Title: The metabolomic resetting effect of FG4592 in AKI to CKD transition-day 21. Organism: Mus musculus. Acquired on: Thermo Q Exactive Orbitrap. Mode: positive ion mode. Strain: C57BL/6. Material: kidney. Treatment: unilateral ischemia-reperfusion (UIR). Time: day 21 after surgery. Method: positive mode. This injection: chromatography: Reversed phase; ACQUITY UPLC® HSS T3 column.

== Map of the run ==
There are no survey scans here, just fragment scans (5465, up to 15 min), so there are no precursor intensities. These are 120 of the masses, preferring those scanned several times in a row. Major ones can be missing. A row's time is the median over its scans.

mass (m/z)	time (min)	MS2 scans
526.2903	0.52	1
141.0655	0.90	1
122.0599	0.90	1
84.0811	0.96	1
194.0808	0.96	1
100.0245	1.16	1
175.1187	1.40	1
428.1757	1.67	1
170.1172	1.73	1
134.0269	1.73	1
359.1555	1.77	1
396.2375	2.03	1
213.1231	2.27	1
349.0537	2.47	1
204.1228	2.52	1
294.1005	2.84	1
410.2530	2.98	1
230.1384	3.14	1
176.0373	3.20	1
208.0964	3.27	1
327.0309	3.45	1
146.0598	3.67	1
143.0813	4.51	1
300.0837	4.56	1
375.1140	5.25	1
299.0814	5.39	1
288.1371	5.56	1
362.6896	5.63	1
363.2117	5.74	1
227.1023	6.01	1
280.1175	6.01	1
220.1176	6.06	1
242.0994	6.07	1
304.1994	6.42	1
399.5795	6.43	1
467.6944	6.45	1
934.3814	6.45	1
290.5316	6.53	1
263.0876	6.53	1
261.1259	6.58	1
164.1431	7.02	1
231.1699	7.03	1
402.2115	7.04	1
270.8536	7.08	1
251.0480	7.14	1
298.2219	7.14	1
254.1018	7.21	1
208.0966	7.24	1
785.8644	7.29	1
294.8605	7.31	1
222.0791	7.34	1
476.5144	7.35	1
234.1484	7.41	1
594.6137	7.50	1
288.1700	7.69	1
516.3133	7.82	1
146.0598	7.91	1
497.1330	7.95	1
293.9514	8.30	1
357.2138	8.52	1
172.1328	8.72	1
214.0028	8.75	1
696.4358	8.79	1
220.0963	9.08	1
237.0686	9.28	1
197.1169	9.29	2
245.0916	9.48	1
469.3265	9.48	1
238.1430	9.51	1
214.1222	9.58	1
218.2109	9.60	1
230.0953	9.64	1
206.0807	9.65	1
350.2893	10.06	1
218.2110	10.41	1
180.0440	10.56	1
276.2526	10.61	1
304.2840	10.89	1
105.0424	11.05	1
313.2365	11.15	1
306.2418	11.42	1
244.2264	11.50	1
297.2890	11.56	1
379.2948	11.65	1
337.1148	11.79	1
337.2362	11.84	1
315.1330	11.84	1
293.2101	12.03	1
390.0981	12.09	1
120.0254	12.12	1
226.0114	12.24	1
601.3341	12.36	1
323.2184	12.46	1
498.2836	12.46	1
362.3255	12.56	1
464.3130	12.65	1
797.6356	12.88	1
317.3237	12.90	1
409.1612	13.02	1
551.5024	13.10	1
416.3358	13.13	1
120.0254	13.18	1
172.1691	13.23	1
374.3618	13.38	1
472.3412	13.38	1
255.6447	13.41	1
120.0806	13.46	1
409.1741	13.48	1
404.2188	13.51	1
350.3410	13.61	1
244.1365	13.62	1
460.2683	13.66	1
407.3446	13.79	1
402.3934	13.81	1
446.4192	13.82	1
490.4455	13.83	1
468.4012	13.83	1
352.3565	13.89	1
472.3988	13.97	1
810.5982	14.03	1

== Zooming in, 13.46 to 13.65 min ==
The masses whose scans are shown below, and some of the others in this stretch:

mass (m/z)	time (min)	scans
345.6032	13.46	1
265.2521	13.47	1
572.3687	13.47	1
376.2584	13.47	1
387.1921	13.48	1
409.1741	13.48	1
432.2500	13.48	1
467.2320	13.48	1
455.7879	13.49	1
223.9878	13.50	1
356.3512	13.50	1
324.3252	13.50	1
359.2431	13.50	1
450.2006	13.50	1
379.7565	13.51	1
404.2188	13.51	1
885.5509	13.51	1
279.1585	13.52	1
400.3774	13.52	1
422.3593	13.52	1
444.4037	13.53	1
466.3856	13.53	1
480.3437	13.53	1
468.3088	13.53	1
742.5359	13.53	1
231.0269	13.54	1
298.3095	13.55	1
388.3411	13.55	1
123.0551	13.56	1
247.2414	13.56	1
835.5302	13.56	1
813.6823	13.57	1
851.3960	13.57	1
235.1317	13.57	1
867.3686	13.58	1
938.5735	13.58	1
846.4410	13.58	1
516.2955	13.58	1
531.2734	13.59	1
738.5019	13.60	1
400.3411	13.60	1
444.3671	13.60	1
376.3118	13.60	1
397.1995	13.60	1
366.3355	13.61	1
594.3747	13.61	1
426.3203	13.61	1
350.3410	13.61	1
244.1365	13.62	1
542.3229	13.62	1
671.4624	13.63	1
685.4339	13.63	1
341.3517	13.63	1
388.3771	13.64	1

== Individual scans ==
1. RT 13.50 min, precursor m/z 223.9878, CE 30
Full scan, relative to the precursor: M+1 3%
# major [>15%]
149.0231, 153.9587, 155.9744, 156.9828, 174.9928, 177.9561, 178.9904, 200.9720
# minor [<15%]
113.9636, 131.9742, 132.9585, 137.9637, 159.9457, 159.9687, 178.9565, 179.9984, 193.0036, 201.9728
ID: Likely inorganic or metal-containing ion.

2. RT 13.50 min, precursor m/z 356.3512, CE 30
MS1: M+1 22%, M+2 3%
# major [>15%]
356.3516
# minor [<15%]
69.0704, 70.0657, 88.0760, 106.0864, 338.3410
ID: The ion is C22H46NO2+.
Assigned peaks:
- m/z 69.0704 C5H9+
- m/z 70.0657 C4H8N+
- m/z 88.0760 C4H10NO+
- m/z 106.0864 C4H12NO2+
- m/z 338.3410 C22H44NO+
- m/z 356.3516 C22H46NO2+ (precursor)
Structure candidates, most likely first:
- n-oleyldiethanolamine, CCCCCCCCC=CCCCCCCCCN(CCO)CCO as [M+H]+: 41%
- 16-cyclohexylhexadecanoic acid, O=C(O)CCCCCCCCCCCCCCCC1CCCCC1 as [M+NH4]+: 19%
- not listed: 40%

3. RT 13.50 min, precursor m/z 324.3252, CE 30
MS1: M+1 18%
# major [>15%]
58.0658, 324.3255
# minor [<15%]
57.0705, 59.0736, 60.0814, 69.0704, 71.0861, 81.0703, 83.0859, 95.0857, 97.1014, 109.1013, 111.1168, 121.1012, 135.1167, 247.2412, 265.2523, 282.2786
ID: Tentative composition C21H42NO+.
Assigned peaks:
- m/z 57.0705 C4H9+
- m/z 58.0658 C3H8N+
- m/z 60.0814 C3H10N+
- m/z 69.0704 C5H9+
- m/z 71.0861 C5H11+
- m/z 81.0703 C6H9+
- m/z 83.0859 C6H11+
- m/z 95.0857 C7H11+
- m/z 97.1014 C7H13+
- m/z 109.1013 C8H13+
- m/z 111.1168 C8H15+
- m/z 121.1012 C9H13+
- m/z 135.1167 C10H15+
- m/z 265.2523 C18H33O+
- m/z 282.2786 C18H36NO+
- m/z 324.3255 C21H42NO+ (precursor)

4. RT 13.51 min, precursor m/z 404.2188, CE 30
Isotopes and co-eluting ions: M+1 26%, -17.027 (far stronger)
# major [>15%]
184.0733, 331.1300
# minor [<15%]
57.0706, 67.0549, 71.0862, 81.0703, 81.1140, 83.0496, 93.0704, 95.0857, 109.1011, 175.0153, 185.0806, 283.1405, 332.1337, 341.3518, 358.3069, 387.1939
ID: Tentative composition C21H30N3O5+. Another ion of the same compound would help confirm this.
Assigned peaks:
- m/z 57.0706 C4H9+
- m/z 67.0549 C5H7+
- m/z 71.0862 C5H11+
- m/z 81.0703 C6H9+
- m/z 83.0496 C5H7O+
- m/z 93.0704 C7H9+
- m/z 95.0857 C7H11+
- m/z 331.1300 C17H19N2O5+

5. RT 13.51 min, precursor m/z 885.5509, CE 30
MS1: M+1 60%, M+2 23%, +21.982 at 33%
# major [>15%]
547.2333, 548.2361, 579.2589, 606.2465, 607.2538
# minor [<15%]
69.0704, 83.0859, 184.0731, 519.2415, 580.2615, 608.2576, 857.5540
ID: [M+H]+ of C55H72N4O6; a weak lead is Pheophytin-b, C=Cc1c(C)c2cc3nc(c4c5[nH]c(cc6nc(cc1[nH]2)C(C=O)=C6CC)c(C)c5C(=O)C4C(=O)OC)C(CCC(=O)OCC=C(C)CCCC(C)CCCC(C)CCCC(C)C)C3C or something close to it. Class: Tetrapyrroles and derivatives.
Assigned peaks:
- m/z 547.2333 C33H31N4O4+
- m/z 579.2589 C34H35N4O5+
- m/z 606.2465 C35H34N4O6+•
- m/z 607.2538 C35H35N4O6+

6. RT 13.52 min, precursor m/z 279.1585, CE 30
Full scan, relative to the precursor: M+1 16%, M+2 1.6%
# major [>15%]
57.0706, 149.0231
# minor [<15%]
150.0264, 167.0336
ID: [M+H]+ of C16H22O4; a weak lead is Dibutyl phthalate, CCCCOC(=O)c1ccccc1C(=O)OCCCC or something close to it. Class: Benzene and substituted derivatives.
Assigned peaks:
- m/z 57.0706 C4H9+
- m/z 149.0231 C8H5O3+

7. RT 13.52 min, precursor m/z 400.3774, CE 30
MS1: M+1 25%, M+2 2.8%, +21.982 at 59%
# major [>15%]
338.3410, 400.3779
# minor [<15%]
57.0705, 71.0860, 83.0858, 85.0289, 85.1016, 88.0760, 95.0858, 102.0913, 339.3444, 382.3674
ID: [M+H]+ of C24H49NO3; a weak lead is CCCCCCCCC=CCCCCCCCCN(CCO)CCOCCO or something close to it.
Assigned peaks:
- m/z 57.0705 C4H9+
- m/z 71.0860 C5H11+
- m/z 88.0760 C4H10NO+
- m/z 95.0858 C7H11+
- m/z 102.0913 C5H12NO+
- m/z 338.3410 C22H44NO+
- m/z 382.3674 C24H48NO2+
- m/z 400.3779 C24H50NO3+ (precursor)

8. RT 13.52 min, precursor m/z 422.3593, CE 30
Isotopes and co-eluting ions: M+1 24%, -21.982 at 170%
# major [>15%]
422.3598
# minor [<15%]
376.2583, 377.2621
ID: Elutes with scan 7, and together they fit one molecule, C24H49NO3, as [M+H]+ there and [M+Na]+ here. The ion is then C24H49NNaO3+.

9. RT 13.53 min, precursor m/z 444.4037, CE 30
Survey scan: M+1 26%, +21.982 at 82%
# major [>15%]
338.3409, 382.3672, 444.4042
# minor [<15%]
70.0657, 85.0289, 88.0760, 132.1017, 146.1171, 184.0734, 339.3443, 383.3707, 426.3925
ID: The ion is C26H54NO4+.
Assigned peaks:
- m/z 88.0760 C4H10NO+
- m/z 132.1017 C6H14NO2+
- m/z 338.3409 C22H44NO+
- m/z 382.3672 C24H48NO2+
- m/z 444.4042 C26H54NO4+ (precursor)
Structure candidates for C26H53NO4 [M+H]+, most likely first:
- CCCCCCCCC=CCCCCCCCCN(CCOCCO)CCOCCO: 17%
- not listed: 83%

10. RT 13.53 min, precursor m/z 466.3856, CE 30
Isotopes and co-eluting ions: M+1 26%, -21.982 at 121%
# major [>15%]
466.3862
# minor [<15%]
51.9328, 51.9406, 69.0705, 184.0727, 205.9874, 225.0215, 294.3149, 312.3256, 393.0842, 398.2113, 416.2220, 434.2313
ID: The ion is C26H53NNaO4+. Another ion of the same compound would help confirm this.

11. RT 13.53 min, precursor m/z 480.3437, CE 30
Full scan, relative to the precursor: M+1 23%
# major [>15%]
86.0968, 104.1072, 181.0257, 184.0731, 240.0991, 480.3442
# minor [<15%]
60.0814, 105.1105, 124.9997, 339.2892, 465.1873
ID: The ion is C24H51NO6P+. Class: Glycerophospholipids.
Assigned peaks:
- m/z 60.0814 C3H10N+
- m/z 86.0968 C5H12N+
- m/z 104.1072 C5H14NO+
- m/z 124.9997 C2H6O4P+
- m/z 181.0257 C5H10O5P+
- m/z 184.0731 C5H15NO4P+
- m/z 240.0991 C8H19NO5P+
- m/z 480.3442 C24H51NO6P+ (precursor)

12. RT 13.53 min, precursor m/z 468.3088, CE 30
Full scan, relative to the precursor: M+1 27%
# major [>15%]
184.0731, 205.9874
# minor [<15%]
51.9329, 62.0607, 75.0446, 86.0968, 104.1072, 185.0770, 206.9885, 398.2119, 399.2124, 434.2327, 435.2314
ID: lysophosphatidylcholine; LPC 14:0; C22H46NO7P; [M+H]+.
Assigned peaks:
- m/z 86.0968 C5H12N+
- m/z 184.0731 C5H15NO4P+

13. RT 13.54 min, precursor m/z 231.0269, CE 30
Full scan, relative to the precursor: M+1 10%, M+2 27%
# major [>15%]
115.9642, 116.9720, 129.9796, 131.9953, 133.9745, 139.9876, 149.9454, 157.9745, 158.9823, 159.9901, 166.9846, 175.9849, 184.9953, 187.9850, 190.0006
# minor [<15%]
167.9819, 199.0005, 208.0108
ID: Likely inorganic or metal-containing ion.

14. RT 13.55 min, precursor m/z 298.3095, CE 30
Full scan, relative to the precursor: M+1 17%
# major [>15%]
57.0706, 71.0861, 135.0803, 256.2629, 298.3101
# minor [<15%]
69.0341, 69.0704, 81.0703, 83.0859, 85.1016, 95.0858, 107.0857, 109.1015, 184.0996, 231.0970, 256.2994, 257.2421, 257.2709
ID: Tentative composition C19H40NO+.
Assigned peaks:
- m/z 57.0706 C4H9+
- m/z 69.0341 C4H5O+
- m/z 69.0704 C5H9+
- m/z 71.0861 C5H11+
- m/z 81.0703 C6H9+
- m/z 83.0859 C6H11+
- m/z 85.1016 C6H13+
- m/z 95.0858 C7H11+
- m/z 107.0857 C8H11+
- m/z 109.1015 C8H13+
- m/z 256.2629 C16H34NO+
- m/z 256.2994 C17H38N+
- m/z 298.3101 C19H40NO+ (precursor)

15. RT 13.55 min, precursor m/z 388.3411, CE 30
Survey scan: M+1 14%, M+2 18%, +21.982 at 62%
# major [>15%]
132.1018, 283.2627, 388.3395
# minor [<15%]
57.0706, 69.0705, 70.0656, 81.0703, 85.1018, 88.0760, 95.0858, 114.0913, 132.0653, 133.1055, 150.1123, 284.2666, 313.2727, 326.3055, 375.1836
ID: The ion is C22H46NO4+. Class: Fatty Acyls.
Assigned peaks:
- m/z 70.0656 C4H8N+
- m/z 88.0760 C4H10NO+
- m/z 114.0913 C6H12NO+
- m/z 132.1018 C6H14NO2+
- m/z 150.1123 C6H16NO3+
- m/z 283.2627 C18H35O2+
- m/z 388.3395 C22H46NO4+ (precursor)

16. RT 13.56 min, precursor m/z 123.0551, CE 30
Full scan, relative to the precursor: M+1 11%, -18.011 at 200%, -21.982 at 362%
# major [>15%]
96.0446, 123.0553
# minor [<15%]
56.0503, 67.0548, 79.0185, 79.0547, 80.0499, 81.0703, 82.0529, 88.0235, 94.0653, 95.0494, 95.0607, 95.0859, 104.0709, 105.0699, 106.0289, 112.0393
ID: [M+H]+ of C6H6N2O; a weak lead is Nicotinamide, NC(=O)c1cccnc1 or something close to it.

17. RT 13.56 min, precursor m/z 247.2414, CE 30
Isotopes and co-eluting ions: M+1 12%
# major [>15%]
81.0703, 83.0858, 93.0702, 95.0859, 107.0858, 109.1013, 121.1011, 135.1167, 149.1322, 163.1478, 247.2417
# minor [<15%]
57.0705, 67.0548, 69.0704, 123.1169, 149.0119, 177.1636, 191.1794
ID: The ion is C18H31+.
Assigned peaks:
- m/z 57.0705 C4H9+
- m/z 67.0548 C5H7+
- m/z 69.0704 C5H9+
- m/z 81.0703 C6H9+
- m/z 83.0858 C6H11+
- m/z 93.0702 C7H9+
- m/z 95.0859 C7H11+
- m/z 107.0858 C8H11+
- m/z 109.1013 C8H13+
- m/z 121.1011 C9H13+
- m/z 123.1169 C9H15+
- m/z 135.1167 C10H15+
- m/z 149.1322 C11H17+
- m/z 163.1478 C12H19+
- m/z 177.1636 C13H21+
- m/z 191.1794 C14H23+
- m/z 247.2417 C18H31+ (precursor)

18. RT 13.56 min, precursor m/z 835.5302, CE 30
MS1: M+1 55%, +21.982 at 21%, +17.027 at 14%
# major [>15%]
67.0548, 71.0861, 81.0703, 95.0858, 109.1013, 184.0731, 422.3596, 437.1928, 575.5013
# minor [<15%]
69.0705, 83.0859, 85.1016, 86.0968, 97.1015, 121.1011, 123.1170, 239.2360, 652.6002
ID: Small ions: 123.1170 C9H15+, 121.1011 C9H13+, 109.1013 C8H13+, 97.1015 C7H13+, 95.0858 C7H11+, 86.0968 C5H12N+, 85.1016 C6H13+, 83.0859 C6H11+, 81.0703 C6H9+, 71.0861 C5H11+, 69.0705 C5H9+, 67.0548 C5H7+.

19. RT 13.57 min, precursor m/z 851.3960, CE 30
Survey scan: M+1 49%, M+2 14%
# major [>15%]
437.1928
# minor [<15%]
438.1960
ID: Tentative composition C48H60NaO12+.
Assigned peaks:
- m/z 437.1928 C24H30NaO6+

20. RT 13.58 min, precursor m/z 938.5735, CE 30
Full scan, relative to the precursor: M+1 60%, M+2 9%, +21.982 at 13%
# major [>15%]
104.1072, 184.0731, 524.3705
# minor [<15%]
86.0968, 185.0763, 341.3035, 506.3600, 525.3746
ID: Small ions: 104.1072 C5H14NO+, 86.0968 C5H12N+. Often a marker: 104.1072 (choline); isomers are possible.

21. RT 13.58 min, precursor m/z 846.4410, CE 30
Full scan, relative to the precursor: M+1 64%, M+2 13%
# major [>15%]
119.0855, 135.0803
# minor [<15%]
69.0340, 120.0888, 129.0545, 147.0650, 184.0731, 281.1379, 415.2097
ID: Tentative composition C48H64NO12+. Another ion of the same compound would help confirm this.
Assigned peaks:
- m/z 119.0855 C9H11+
- m/z 129.0545 C6H9O3+
- m/z 135.0803 C9H11O+

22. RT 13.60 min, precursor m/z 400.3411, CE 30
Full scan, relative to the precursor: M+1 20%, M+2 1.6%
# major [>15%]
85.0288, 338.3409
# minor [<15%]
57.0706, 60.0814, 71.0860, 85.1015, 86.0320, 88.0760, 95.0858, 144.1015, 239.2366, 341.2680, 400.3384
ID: The ion is C23H46NO4+. Class: Fatty Acyls.
Assigned peaks:
- m/z 57.0706 C4H9+
- m/z 60.0814 C3H10N+
- m/z 71.0860 C5H11+
- m/z 85.0288 C4H5O2+
- m/z 341.2680 C20H37O4+
- m/z 400.3384 C23H46NO4+ (precursor)

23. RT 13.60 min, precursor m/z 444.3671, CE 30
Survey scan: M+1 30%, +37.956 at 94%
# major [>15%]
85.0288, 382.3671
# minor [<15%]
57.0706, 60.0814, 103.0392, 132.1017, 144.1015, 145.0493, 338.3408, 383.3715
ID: Fragments are those of a acylcarnitine. Mass fits CAR 18:0;O, C25H49NO5, as [M+H]+. Only the carbons, unsaturation and extra oxygens of the chain are known.
Assigned peaks:
- m/z 60.0814 C3H10N+
- m/z 85.0288 C4H5O2+
- m/z 103.0392 C4H7O3+
- m/z 145.0493 C6H9O4+
- m/z 382.3671 C24H48NO2+

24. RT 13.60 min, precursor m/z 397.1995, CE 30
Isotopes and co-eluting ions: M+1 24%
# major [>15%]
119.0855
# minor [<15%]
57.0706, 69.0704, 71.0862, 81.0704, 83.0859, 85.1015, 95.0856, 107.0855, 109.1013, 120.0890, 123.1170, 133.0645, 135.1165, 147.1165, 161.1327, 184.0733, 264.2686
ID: The ion is C24H29O5+. This scan alone may not settle the call.
Assigned peaks:
- m/z 57.0706 C4H9+
- m/z 71.0862 C5H11+
- m/z 81.0704 C6H9+
- m/z 85.1015 C6H13+
- m/z 95.0856 C7H11+
- m/z 109.1013 C8H13+
- m/z 119.0855 C9H11+
- m/z 123.1170 C9H15+
- m/z 135.1165 C10H15+
- m/z 147.1165 C11H15+
- m/z 161.1327 C12H17+
Structure candidates for C24H30O6 [M+H-H2O]+, most likely first:
- Dimethyldibenzylidene sorbitol, Cc1ccc(C2OC3COC(c4ccc(C)c(C)c4)OC3C(C(O)CO)O2)cc1C: 17%
- Cc1ccc(C)c(C2OC3COC(c4cc(C)ccc4C)OC3C(C(O)CO)O2)c1: 6%
- not listed: 77%

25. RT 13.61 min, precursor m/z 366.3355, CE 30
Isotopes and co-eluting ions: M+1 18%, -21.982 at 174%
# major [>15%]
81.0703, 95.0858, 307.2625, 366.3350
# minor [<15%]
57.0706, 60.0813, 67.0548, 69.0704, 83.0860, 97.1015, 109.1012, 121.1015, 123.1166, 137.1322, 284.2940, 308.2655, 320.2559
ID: Tentatively the lipid FA 18:2 ester of choline (C23H44NO2, [M]+).
Assigned peaks:
- m/z 57.0706 C4H9+
- m/z 67.0548 C5H7+
- m/z 69.0704 C5H9+
- m/z 81.0703 C6H9+
- m/z 83.0860 C6H11+
- m/z 95.0858 C7H11+
- m/z 97.1015 C7H13+
- m/z 109.1012 C8H13+
- m/z 123.1166 C9H15+
- m/z 307.2625 C20H35O2+
- m/z 366.3350 C23H44NO2+ (precursor)

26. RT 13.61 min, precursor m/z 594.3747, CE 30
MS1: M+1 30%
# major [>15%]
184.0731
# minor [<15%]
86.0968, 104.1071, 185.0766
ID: Tentatively the lipid PC 21:1;O (C29H56NO9P, [M+H]+).
Assigned peaks:
- m/z 86.0968 C5H12N+
- m/z 184.0731 C5H15NO4P+

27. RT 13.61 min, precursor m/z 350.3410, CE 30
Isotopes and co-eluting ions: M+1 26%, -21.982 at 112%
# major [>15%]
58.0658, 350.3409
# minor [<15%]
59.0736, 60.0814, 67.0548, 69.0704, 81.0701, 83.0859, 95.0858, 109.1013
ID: The ion is C23H44NO+.
Assigned peaks:
- m/z 58.0658 C3H8N+
- m/z 60.0814 C3H10N+
- m/z 81.0701 C6H9+
- m/z 95.0858 C7H11+
- m/z 350.3409 C23H44NO+ (precursor)

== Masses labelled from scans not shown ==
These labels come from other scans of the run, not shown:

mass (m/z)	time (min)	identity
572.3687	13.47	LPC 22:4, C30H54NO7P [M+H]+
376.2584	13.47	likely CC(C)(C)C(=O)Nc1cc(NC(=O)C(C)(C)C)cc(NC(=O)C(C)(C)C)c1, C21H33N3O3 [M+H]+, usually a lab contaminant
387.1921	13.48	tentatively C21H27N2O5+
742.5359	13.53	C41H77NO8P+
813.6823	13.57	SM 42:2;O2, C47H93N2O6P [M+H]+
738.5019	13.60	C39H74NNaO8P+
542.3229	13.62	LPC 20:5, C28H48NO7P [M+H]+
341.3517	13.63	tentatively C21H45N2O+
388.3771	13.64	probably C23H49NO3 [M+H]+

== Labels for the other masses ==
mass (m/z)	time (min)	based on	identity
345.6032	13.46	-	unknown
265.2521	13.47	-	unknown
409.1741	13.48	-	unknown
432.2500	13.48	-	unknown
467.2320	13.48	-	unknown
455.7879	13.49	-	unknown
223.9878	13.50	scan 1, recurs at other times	probably an inorganic or metal-containing ion (perhaps background, or a peak's tail)
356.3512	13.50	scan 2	C22H46NO2+
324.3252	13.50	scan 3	tentatively C21H42NO+
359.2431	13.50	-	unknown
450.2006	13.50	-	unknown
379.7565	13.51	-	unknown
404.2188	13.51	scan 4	tentatively C21H30N3O5+
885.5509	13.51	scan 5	tentatively Pheophytin-b or an isomer, C55H72N4O6 [M+H]+
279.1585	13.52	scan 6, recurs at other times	tentatively Dibutyl phthalate or an isomer, C16H22O4 [M+H]+, usually a lab contaminant (perhaps background, or a peak's tail)
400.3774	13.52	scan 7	tentatively CCCCCCCCC=CCCCCCCCCN(CCO)CCOCCO or an isomer, C24H49NO3 [M+H]+, usually a lab contaminant
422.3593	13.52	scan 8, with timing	probably [M+Na]+ of the molecule that gives 400.3774 (tentatively CCCCCCCCC=CCCCCCCCCN(CCO)CCOCCO or an isomer), usually a lab contaminant
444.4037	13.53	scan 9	C26H54NO4+
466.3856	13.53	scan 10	probably C26H53NNaO4+
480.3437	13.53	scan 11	C24H51NO6P+
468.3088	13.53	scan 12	LPC 14:0, C22H46NO7P [M+H]+
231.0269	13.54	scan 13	probably an inorganic or metal-containing ion
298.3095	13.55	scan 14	tentatively C19H40NO+
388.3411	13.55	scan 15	C22H46NO4+
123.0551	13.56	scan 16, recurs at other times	tentatively Nicotinamide or an isomer, C6H6N2O [M+H]+ (perhaps background, or a peak's tail)
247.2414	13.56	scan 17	C18H31+
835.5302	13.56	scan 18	unknown
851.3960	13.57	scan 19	tentatively C48H60NaO12+
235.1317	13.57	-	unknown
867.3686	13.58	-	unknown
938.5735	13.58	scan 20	unknown
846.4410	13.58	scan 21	tentatively C48H64NO12+
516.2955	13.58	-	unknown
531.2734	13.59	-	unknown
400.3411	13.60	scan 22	C23H46NO4+
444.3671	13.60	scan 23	CAR 18:0;O, C25H49NO5 [M+H]+
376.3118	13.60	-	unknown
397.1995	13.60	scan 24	probably C24H29O5+
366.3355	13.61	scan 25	tentatively FA 18:2 ester of choline, C23H44NO2 [M]+
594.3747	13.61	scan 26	tentatively PC 21:1;O, C29H56NO9P [M+H]+
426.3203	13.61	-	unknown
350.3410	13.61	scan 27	C23H44NO+
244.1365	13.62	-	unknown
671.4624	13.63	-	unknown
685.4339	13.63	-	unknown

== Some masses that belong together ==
- At 13.52 min, 2 masses probably come from one molecule, tentatively CCCCCCCCC=CCCCCCCCCN(CCO)CCOCCO or an isomer (C24H49NO3), usually a lab contaminant: 400.3774 [M+H]+ and 422.3593 [M+Na]+.